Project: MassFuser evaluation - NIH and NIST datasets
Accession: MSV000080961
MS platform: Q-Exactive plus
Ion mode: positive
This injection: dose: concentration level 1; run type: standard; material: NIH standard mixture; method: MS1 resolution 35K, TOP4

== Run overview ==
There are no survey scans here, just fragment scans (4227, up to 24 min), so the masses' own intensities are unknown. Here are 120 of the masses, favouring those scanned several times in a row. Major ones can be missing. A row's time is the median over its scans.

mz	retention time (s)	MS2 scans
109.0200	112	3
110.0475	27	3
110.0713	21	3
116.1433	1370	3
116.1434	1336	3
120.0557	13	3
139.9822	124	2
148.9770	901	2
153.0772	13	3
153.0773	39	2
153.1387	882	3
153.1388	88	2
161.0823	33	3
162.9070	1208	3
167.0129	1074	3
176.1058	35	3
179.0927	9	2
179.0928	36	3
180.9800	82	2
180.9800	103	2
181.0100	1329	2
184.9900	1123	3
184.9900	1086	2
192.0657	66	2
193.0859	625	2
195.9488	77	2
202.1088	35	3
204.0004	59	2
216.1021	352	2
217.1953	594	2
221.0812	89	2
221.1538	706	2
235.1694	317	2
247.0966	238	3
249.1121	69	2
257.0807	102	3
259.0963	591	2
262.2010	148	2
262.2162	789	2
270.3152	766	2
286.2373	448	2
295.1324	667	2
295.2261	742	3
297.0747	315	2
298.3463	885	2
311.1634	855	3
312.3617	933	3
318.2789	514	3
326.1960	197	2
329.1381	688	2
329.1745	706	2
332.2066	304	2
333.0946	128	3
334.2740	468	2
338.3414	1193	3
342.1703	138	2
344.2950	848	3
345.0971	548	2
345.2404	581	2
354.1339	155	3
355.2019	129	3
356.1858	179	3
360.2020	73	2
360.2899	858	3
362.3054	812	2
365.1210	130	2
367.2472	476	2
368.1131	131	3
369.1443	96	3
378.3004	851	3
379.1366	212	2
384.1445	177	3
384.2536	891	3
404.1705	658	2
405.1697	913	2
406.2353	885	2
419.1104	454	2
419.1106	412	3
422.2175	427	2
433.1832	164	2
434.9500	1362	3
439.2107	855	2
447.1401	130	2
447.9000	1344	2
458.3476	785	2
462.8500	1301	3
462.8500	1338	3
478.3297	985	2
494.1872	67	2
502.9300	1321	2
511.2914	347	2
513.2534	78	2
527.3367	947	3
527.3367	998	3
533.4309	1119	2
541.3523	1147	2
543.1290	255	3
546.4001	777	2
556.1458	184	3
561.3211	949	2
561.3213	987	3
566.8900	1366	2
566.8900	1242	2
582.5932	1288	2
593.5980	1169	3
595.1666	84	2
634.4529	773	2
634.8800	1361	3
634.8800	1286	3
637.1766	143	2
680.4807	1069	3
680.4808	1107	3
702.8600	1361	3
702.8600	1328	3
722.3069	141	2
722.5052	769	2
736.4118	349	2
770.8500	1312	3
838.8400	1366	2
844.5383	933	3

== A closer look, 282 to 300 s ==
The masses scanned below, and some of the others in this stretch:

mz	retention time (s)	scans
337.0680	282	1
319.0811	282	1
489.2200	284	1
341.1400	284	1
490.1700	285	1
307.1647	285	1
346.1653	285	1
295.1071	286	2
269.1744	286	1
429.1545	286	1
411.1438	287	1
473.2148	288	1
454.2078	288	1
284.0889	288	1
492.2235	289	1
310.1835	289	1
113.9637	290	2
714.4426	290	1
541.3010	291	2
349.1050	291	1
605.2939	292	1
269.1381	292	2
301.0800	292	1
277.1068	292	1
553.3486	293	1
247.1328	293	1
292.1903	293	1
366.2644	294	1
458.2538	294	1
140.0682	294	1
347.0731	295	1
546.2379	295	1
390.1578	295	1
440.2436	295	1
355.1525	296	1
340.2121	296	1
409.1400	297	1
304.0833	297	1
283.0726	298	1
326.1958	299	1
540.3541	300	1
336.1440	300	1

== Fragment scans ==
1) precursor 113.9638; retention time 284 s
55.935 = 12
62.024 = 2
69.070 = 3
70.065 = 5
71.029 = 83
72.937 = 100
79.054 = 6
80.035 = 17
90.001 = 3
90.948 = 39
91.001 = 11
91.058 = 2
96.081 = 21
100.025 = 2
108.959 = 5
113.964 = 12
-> Reads as iron adduct ion (FeC2H4NO+). Estimated probability 0.97.

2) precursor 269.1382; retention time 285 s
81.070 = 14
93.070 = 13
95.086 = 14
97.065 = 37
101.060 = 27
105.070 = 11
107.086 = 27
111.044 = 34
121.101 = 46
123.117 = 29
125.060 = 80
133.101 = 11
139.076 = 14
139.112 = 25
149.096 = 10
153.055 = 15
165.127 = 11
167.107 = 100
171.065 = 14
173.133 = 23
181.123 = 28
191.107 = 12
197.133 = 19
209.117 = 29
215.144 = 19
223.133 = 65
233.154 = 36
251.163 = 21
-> The ion is C14H21O5+. Estimated probability 1.00.
Peaks:
- 81.070: C6H9+
- 93.070: C7H9+
- 95.086: C7H11+
- 97.065: C6H9O+
- 101.060: C5H9O2+
- 105.070: C8H9+
- 107.086: C8H11+
- 111.044: C6H7O2+
- 121.101: C9H13+
- 123.117: C9H15+
- 125.060: C7H9O2+
- 133.101: C10H13+
- 139.076: C8H11O2+
- 139.112: C9H15O+
- 149.096: C10H13O+
- 153.055: C8H9O3+
- 165.127: C11H17O+
- 167.107: C10H15O2+
- 171.065: C8H11O4+ (loss of C6H10O)
- 173.133: C13H17+ (loss of CH4O5)
- 181.123: C11H17O2+ (loss of C3H4O3)
- 191.107: C12H15O2+ (loss of C2H6O3)
- 209.117: C12H17O3+ (loss of C2H4O2)
- 223.133: C13H19O3+ (loss of CH2O2)

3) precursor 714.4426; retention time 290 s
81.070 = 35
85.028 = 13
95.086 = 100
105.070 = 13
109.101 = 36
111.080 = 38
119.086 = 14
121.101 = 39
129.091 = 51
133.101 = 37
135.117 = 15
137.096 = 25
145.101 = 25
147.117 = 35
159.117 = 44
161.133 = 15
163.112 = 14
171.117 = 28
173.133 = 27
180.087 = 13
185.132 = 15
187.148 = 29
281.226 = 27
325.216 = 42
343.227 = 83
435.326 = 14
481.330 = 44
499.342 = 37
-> Ion formula probably C37H64NO12+. Estimated probability 0.54.
Peaks:
- 81.070: C6H9+
- 85.028: C4H5O2+
- 95.086: C7H11+
- 105.070: C8H9+
- 109.101: C8H13+
- 111.080: C7H11O+
- 119.086: C9H11+
- 121.101: C9H13+
- 129.091: C7H13O2+
- 133.101: C10H13+
- 135.117: C10H15+
- 137.096: C9H13O+
- 145.101: C11H13+
- 147.117: C11H15+
- 159.117: C12H15+
- 161.133: C12H17+
- 163.112: C11H15O+
- 171.117: C13H15+
- 173.133: C13H17+
- 180.087: C6H14NO5+
- 185.132: C14H17+
- 187.148: C14H19+
- 281.226: C21H29+
- 325.216: C22H29O2+
- 343.227: C22H31O3+
Chance of each structure for C37H60O12 [M+NH4]+:
- COC1OC(C(C)C2CCC3(C)C4CCC5C(C)(C(=O)OC6OC(O)C(O)C(O)C6O)C(O)CC(O)C56CC46CCC23C)CC1(O)C(C)C: 0.15
- Glucosyl passiflorate, CC(C1CC(O)(C(C)C)C(O)O1)C1CCC2(C)C3CCC4C(C)(C(=O)OC5OC(CO)C(O)C(O)C5O)C(O)CC(O)C45CC35CCC12C: 0.09
- not listed: 0.76

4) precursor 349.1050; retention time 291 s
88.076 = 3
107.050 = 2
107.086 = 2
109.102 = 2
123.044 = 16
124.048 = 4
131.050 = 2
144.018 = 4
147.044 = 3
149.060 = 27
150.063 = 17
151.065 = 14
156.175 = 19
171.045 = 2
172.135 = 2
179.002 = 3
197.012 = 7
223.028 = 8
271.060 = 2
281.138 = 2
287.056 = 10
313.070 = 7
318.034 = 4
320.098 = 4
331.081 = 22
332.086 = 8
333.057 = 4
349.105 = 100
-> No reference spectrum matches. Formula: undetermined. By mass alone: 123.044 C7H7O2+, 109.102 C8H13+, 107.086 C8H11+, 107.050 C7H7O+, 88.076 C4H10NO+.

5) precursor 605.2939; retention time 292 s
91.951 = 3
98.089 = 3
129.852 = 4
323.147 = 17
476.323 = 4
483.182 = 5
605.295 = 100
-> Ion formula probably C30H46NaO11+. Estimated probability 0.50.
Peaks:
- 323.147: C15H24NaO6+
- 483.182: C21H32NaO11+
- 605.295: precursor
Chance of each structure for C30H46O11 [M+Na]+:
- C=CCOCC1OC(OC2(COCC=C)OC(COCC=C)C(O)C2OCC=C)C(OCC=C)C(OCC=C)C1O: 0.09
- C=CCOCC1OC(COCC=C)(OC2OC(COCC=C)C(OCC=C)C(O)C2OCC=C)C(OCC=C)C1O: 0.04
- not listed: 0.87

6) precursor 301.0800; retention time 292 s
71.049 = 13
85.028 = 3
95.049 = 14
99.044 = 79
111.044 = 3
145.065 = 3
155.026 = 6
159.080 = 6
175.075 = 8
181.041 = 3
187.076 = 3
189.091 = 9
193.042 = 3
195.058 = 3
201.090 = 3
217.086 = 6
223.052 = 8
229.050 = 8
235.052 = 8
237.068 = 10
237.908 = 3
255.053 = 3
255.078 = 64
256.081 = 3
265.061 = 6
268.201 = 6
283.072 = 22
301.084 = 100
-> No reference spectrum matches. Formula: undetermined. By mass alone: 99.044 C5H7O2+, 95.049 C6H7O+, 71.049 C4H7O+.

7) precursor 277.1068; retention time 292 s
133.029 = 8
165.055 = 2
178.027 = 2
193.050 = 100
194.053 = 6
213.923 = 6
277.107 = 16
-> C15H17O5+; most likely C15H16O5 as [M+H]+. No structure assigned. Estimated probability 0.98.
Peaks:
- 133.029: C8H5O2+
- 193.050: C10H9O4+ (loss of C5H8O)
- 277.107: precursor
Chance of each structure for C15H16O5 [M+H]+:
- 7-(2-hydroxy-3-methylbut-3-enoxy)-6-methoxychromen-2-one, C=C(C)C(O)COc1cc2oc(=O)ccc2cc1OC: 0.07
- 7-[(3,3-dimethyloxiran-2-yl)methoxy]-6-methoxychromen-2-one, COc1cc2ccc(=O)oc2cc1OCC1OC1(C)C: 0.04
- not listed: 0.89

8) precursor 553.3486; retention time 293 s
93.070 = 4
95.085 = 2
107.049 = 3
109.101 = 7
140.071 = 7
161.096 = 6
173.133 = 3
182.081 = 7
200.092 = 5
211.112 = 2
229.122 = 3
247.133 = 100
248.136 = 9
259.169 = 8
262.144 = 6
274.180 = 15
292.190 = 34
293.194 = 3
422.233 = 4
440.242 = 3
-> Ion formula probably C29H49N2O8+. Estimated probability 0.54.
Peaks:
- 109.101: C8H13+
- 140.071: C7H10NO2+
- 161.096: C11H13O+
- 182.081: C9H12NO3+
- 200.092: C9H14NO4+
- 247.133: C15H19O3+
- 259.169: C17H23O2+
- 262.144: C15H20NO3+
- 274.180: C17H24NO2+
- 292.190: C17H26NO3+
- 422.233: C26H32NO4+

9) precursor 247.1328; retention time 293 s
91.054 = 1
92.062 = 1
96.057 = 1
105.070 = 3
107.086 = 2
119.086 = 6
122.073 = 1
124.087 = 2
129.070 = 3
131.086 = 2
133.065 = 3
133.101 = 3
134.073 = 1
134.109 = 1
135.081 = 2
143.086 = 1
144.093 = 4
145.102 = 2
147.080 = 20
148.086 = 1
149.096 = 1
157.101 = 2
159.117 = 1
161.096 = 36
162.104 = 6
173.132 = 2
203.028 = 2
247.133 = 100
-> The ion is C15H19O3+. Estimated probability 1.00.
Peaks:
- 105.070: C8H9+
- 107.086: C8H11+
- 119.086: C9H11+
- 129.070: C10H9+
- 131.086: C10H11+
- 133.065: C9H9O+
- 133.101: C10H13+
- 135.081: C9H11O+
- 144.093: C11H12+•
- 145.102: C11H13+
- 147.080: C10H11O+
- 157.101: C12H13+ (loss of C3H6O3)
- 161.096: C11H13O+ (loss of C4H6O2)
- 162.104: C11H14O+•
- 173.132: C13H17+ (loss of C2H2O3)
- 247.133: precursor

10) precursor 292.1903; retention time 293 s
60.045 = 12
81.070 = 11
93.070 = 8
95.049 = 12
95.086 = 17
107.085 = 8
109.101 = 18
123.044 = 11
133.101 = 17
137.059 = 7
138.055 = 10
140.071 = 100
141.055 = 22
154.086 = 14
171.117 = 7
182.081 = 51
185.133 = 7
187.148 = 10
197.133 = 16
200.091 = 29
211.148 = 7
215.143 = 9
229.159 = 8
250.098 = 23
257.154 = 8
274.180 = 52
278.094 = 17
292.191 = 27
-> Ion formula probably C17H26NO3+. Estimated probability 0.83.
Peaks:
- 60.045: C2H6NO+
- 81.070: C6H9+
- 93.070: C7H9+
- 95.049: C6H7O+
- 95.086: C7H11+
- 107.085: C8H11+
- 109.101: C8H13+
- 123.044: C7H7O2+
- 133.101: C10H13+
- 137.059: C8H9O2+
- 138.055: C7H8NO2+
- 140.071: C7H10NO2+
- 141.055: C7H9O3+
- 154.086: C8H12NO2+
- 171.117: C13H15+
- 182.081: C9H12NO3+
- 185.133: C14H17+
- 187.148: C14H19+
- 197.133: C15H17+
- 211.148: C16H19+
- 215.143: C15H19O+ (loss of C2H7NO2)
- 229.159: C16H21O+ (loss of CH5NO2)
- 257.154: C17H21O2+ (loss of H2O + NH3)
- 274.180: C17H24NO2+ (loss of H2O)
- 292.191: precursor

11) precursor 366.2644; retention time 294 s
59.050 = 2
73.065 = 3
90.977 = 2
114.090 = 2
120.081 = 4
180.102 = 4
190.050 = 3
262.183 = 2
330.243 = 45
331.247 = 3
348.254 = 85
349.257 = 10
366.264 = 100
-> C21H36NO4+; most likely C21H35NO4 as [M+H]+. No structure assigned. Estimated probability 0.91.
Peaks:
- 120.081: C8H10N+
- 180.102: C10H14NO2+
- 330.243: C21H32NO2+ (loss of 2 H2O)
- 348.254: C21H34NO3+ (loss of H2O)
- 366.264: precursor
Chance of each structure for C21H35NO4 [M+H]+:
- CCCCCC(O)C=CC1C(O)CC2N=C(CCCCC(=O)OC)CC21 (in silico): 0.05
- CCCC(C)CC(O)C=CC1C(O)CC2C1CC1CCCC(C(=O)O)N12: 0.05
- not listed: 0.90

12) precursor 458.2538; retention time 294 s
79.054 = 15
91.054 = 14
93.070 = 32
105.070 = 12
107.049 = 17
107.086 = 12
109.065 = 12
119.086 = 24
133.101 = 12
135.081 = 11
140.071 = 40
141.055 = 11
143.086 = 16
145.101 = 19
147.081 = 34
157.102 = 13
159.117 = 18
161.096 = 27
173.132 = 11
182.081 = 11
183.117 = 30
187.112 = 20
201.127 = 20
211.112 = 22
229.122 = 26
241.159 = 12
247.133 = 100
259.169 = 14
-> The ion is C26H36NO6+. Estimated probability 0.96.
Peaks:
- 79.054: C6H7+
- 91.054: C7H7+
- 93.070: C7H9+
- 105.070: C8H9+
- 107.049: C7H7O+
- 107.086: C8H11+
- 109.065: C7H9O+
- 119.086: C9H11+
- 133.101: C10H13+
- 135.081: C9H11O+
- 140.071: C7H10NO2+
- 141.055: C7H9O3+
- 143.086: C11H11+
- 145.101: C11H13+
- 147.081: C10H11O+
- 157.102: C12H13+
- 159.117: C12H15+
- 161.096: C11H13O+
- 173.132: C13H17+
- 182.081: C9H12NO3+
- 183.117: C14H15+
- 187.112: C13H15O+
- 201.127: C14H17O+
- 211.112: C15H15O+
- 229.122: C15H17O2+
- 241.159: C17H21O+
- 247.133: C15H19O3+
- 259.169: C17H23O2+
Chance of each structure for C26H35NO6 [M+H]+:
- Lactimidomycin, CC(=CC(C)C(=O)CC(O)CC1CC(=O)NC(=O)C1)C1OC(=O)C=CCCC=CC=CC1C: 0.16
- not listed: 0.84

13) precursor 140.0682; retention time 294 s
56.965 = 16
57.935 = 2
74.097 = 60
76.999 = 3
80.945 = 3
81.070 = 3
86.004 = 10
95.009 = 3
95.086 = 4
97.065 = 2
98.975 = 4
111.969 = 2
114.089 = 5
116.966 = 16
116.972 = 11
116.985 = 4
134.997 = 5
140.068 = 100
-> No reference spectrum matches. Formula: undetermined.

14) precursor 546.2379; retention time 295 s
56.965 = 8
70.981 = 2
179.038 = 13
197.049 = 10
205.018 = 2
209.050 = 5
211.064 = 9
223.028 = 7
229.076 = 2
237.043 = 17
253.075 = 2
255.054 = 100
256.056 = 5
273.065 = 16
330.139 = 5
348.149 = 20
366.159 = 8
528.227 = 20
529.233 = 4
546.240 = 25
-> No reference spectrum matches. Candidate ion formulas, none certain: C25H42NO8P2+, score 0.79. The first would be C25H41NO8P2 as [M+H]+. Under C25H42NO8P2+: assigned ions: 528.227 C25H40NO7P2+, 366.159 C15H30NO5P2+, 348.149 C15H28NO4P2+, 330.139 C15H26NO3P2+, 273.065 C8H19O6P2+, 255.054 C8H17O5P2+, 237.043 C8H15O4P2+, 223.028 C7H13O4P2+, 209.050 C7H15O3P2+, 197.049 C6H15O3P2+. Losses from the precursor: H2O to 528.227.

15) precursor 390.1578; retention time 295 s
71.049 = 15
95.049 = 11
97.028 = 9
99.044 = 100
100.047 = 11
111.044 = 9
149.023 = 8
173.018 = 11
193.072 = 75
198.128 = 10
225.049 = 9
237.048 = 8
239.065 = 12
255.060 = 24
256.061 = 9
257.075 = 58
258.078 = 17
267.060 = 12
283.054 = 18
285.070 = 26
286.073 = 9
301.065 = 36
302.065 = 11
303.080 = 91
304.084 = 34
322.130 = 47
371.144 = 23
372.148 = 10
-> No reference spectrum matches. Formula: undetermined. By mass alone: 111.044 C6H7O2+, 99.044 C5H7O2+, 97.028 C5H5O2+, 95.049 C6H7O+, 71.049 C4H7O+.

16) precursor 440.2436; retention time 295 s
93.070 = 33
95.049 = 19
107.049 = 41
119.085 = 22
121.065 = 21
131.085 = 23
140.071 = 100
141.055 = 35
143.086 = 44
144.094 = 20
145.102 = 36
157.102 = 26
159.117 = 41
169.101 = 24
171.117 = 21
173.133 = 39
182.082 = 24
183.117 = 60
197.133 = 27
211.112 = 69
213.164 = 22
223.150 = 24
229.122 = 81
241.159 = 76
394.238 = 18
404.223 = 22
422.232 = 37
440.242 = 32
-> Ion formula probably C26H34NO5+. Estimated probability 0.71.
Peaks:
- 93.070: C7H9+
- 95.049: C6H7O+
- 107.049: C7H7O+
- 119.085: C9H11+
- 121.065: C8H9O+
- 131.085: C10H11+
- 140.071: C7H10NO2+
- 141.055: C7H9O3+
- 143.086: C11H11+
- 144.094: C11H12+•
- 145.102: C11H13+
- 157.102: C12H13+
- 159.117: C12H15+
- 169.101: C13H13+
- 171.117: C13H15+
- 173.133: C13H17+
- 182.082: C9H12NO3+
- 183.117: C14H15+
- 197.133: C15H17+
- 211.112: C15H15O+
- 213.164: C16H21+
- 229.122: C15H17O2+
- 241.159: C17H21O+
- 394.238: C25H32NO3+ (loss of CH2O2)
- 404.223: C26H30NO3+ (loss of 2 H2O)
- 422.232: C26H32NO4+ (loss of H2O)
- 440.242: precursor

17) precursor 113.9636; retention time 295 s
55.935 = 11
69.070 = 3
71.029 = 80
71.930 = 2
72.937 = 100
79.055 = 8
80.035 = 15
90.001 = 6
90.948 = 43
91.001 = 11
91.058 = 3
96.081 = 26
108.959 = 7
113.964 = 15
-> Reads as iron adduct ion (FeC2H4NO+). Estimated probability 0.97.

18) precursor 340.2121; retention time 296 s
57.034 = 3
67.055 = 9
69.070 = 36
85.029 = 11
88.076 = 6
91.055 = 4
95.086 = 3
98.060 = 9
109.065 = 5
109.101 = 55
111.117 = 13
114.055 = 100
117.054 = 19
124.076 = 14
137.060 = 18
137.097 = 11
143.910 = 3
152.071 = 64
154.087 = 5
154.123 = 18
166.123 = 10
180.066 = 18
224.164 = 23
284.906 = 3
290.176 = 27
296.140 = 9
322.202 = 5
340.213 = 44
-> The ion is C18H30NO5+. Estimated probability 0.98.
Peaks:
- 67.055: C5H7+
- 69.070: C5H9+
- 85.029: C4H5O2+
- 88.076: C4H10NO+
- 98.060: C5H8NO+
- 109.065: C7H9O+
- 109.101: C8H13+
- 111.117: C8H15+
- 114.055: C5H8NO2+
- 117.054: C5H9O3+
- 124.076: C7H10NO+
- 137.060: C8H9O2+
- 137.097: C9H13O+
- 152.071: C8H10NO2+
- 154.087: C8H12NO2+
- 154.123: C9H16NO+
- 166.123: C10H16NO+
- 180.066: C9H10NO3+
- 224.164: C13H22NO2+
- 290.176: C17H24NO3+
- 322.202: C18H28NO4+ (loss of H2O)
- 340.213: precursor
Chance of each structure:
- CCC=C(C)C(O)C(C)C(=O)NCC(=O)C(C)C(O)C(C)C(=O)OC as [M+H-H2O]+: 0.29
- CCC=C(C)C(O)C(C)C(=O)NCC(=O)C(C)=CC(C)C(=O)OC as [M+H]+ (in silico): 0.03
- not listed: 0.68

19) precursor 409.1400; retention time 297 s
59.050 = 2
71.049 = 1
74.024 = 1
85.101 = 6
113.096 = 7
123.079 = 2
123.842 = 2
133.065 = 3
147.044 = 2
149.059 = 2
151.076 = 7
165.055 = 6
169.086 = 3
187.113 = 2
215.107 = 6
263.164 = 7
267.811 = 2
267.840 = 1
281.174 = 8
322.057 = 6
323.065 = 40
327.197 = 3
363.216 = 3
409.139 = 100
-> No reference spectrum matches. Formula: undetermined. By mass alone: 113.096 C7H13O+, 85.101 C6H13+.

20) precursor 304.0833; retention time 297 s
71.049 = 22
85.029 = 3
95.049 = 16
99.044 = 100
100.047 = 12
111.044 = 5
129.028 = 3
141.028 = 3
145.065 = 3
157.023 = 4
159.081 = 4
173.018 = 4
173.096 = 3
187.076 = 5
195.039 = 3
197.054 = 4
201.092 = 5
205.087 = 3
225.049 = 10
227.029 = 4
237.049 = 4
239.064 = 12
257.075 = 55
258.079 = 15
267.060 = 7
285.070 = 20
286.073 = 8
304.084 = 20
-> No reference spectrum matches. Formula: undetermined. By mass alone: 111.044 C6H7O2+, 99.044 C5H7O2+, 95.049 C6H7O+, 71.049 C4H7O+.

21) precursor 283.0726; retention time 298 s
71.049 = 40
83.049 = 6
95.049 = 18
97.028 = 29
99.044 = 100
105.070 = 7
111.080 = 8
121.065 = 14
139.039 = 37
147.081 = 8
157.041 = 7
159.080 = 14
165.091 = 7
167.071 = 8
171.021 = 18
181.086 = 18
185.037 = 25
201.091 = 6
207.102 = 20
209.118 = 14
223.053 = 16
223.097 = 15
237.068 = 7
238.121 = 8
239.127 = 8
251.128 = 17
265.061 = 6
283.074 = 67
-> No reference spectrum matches. Candidate ion formulas, none certain: C14H16ClO4+, score 0.48. Losses from the precursor: C2H4O2 to 223.053. By mass alone: 139.039 C7H7O3+, 111.080 C7H11O+, 105.070 C8H9+, 99.044 C5H7O2+, 97.028 C5H5O2+, 95.049 C6H7O+, 83.049 C5H7O+, 71.049 C4H7O+.

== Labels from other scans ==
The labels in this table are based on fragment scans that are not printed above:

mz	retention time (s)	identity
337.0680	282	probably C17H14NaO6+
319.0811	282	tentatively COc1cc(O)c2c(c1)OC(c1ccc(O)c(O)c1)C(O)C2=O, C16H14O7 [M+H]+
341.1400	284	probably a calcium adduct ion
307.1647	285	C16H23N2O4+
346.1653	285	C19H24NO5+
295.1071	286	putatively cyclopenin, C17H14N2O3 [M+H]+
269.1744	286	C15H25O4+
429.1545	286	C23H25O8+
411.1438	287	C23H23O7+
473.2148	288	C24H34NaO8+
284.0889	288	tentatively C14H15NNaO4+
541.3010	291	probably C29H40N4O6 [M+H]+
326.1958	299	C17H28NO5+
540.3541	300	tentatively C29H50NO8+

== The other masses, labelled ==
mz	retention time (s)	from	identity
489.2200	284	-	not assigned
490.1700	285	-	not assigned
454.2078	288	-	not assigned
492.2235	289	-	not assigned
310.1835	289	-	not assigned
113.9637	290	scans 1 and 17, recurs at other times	probably an iron adduct ion (perhaps background, or a peak's tail)
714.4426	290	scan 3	tentatively C37H64NO12+
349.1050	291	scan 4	not assigned
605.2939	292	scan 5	tentatively C30H46NaO11+
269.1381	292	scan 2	C14H21O5+
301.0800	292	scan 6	not assigned
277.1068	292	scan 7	probably C15H16O5 [M+H]+
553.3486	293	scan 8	tentatively C29H49N2O8+
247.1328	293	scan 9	C15H19O3+
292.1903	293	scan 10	tentatively C17H26NO3+
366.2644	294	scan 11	probably C21H35NO4 [M+H]+
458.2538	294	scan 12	C26H36NO6+
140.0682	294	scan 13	not assigned
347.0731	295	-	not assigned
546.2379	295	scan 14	not assigned
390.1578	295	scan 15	not assigned
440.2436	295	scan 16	tentatively C26H34NO5+
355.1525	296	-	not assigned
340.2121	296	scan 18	C18H30NO5+
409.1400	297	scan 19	not assigned
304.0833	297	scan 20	not assigned
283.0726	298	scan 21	not assigned
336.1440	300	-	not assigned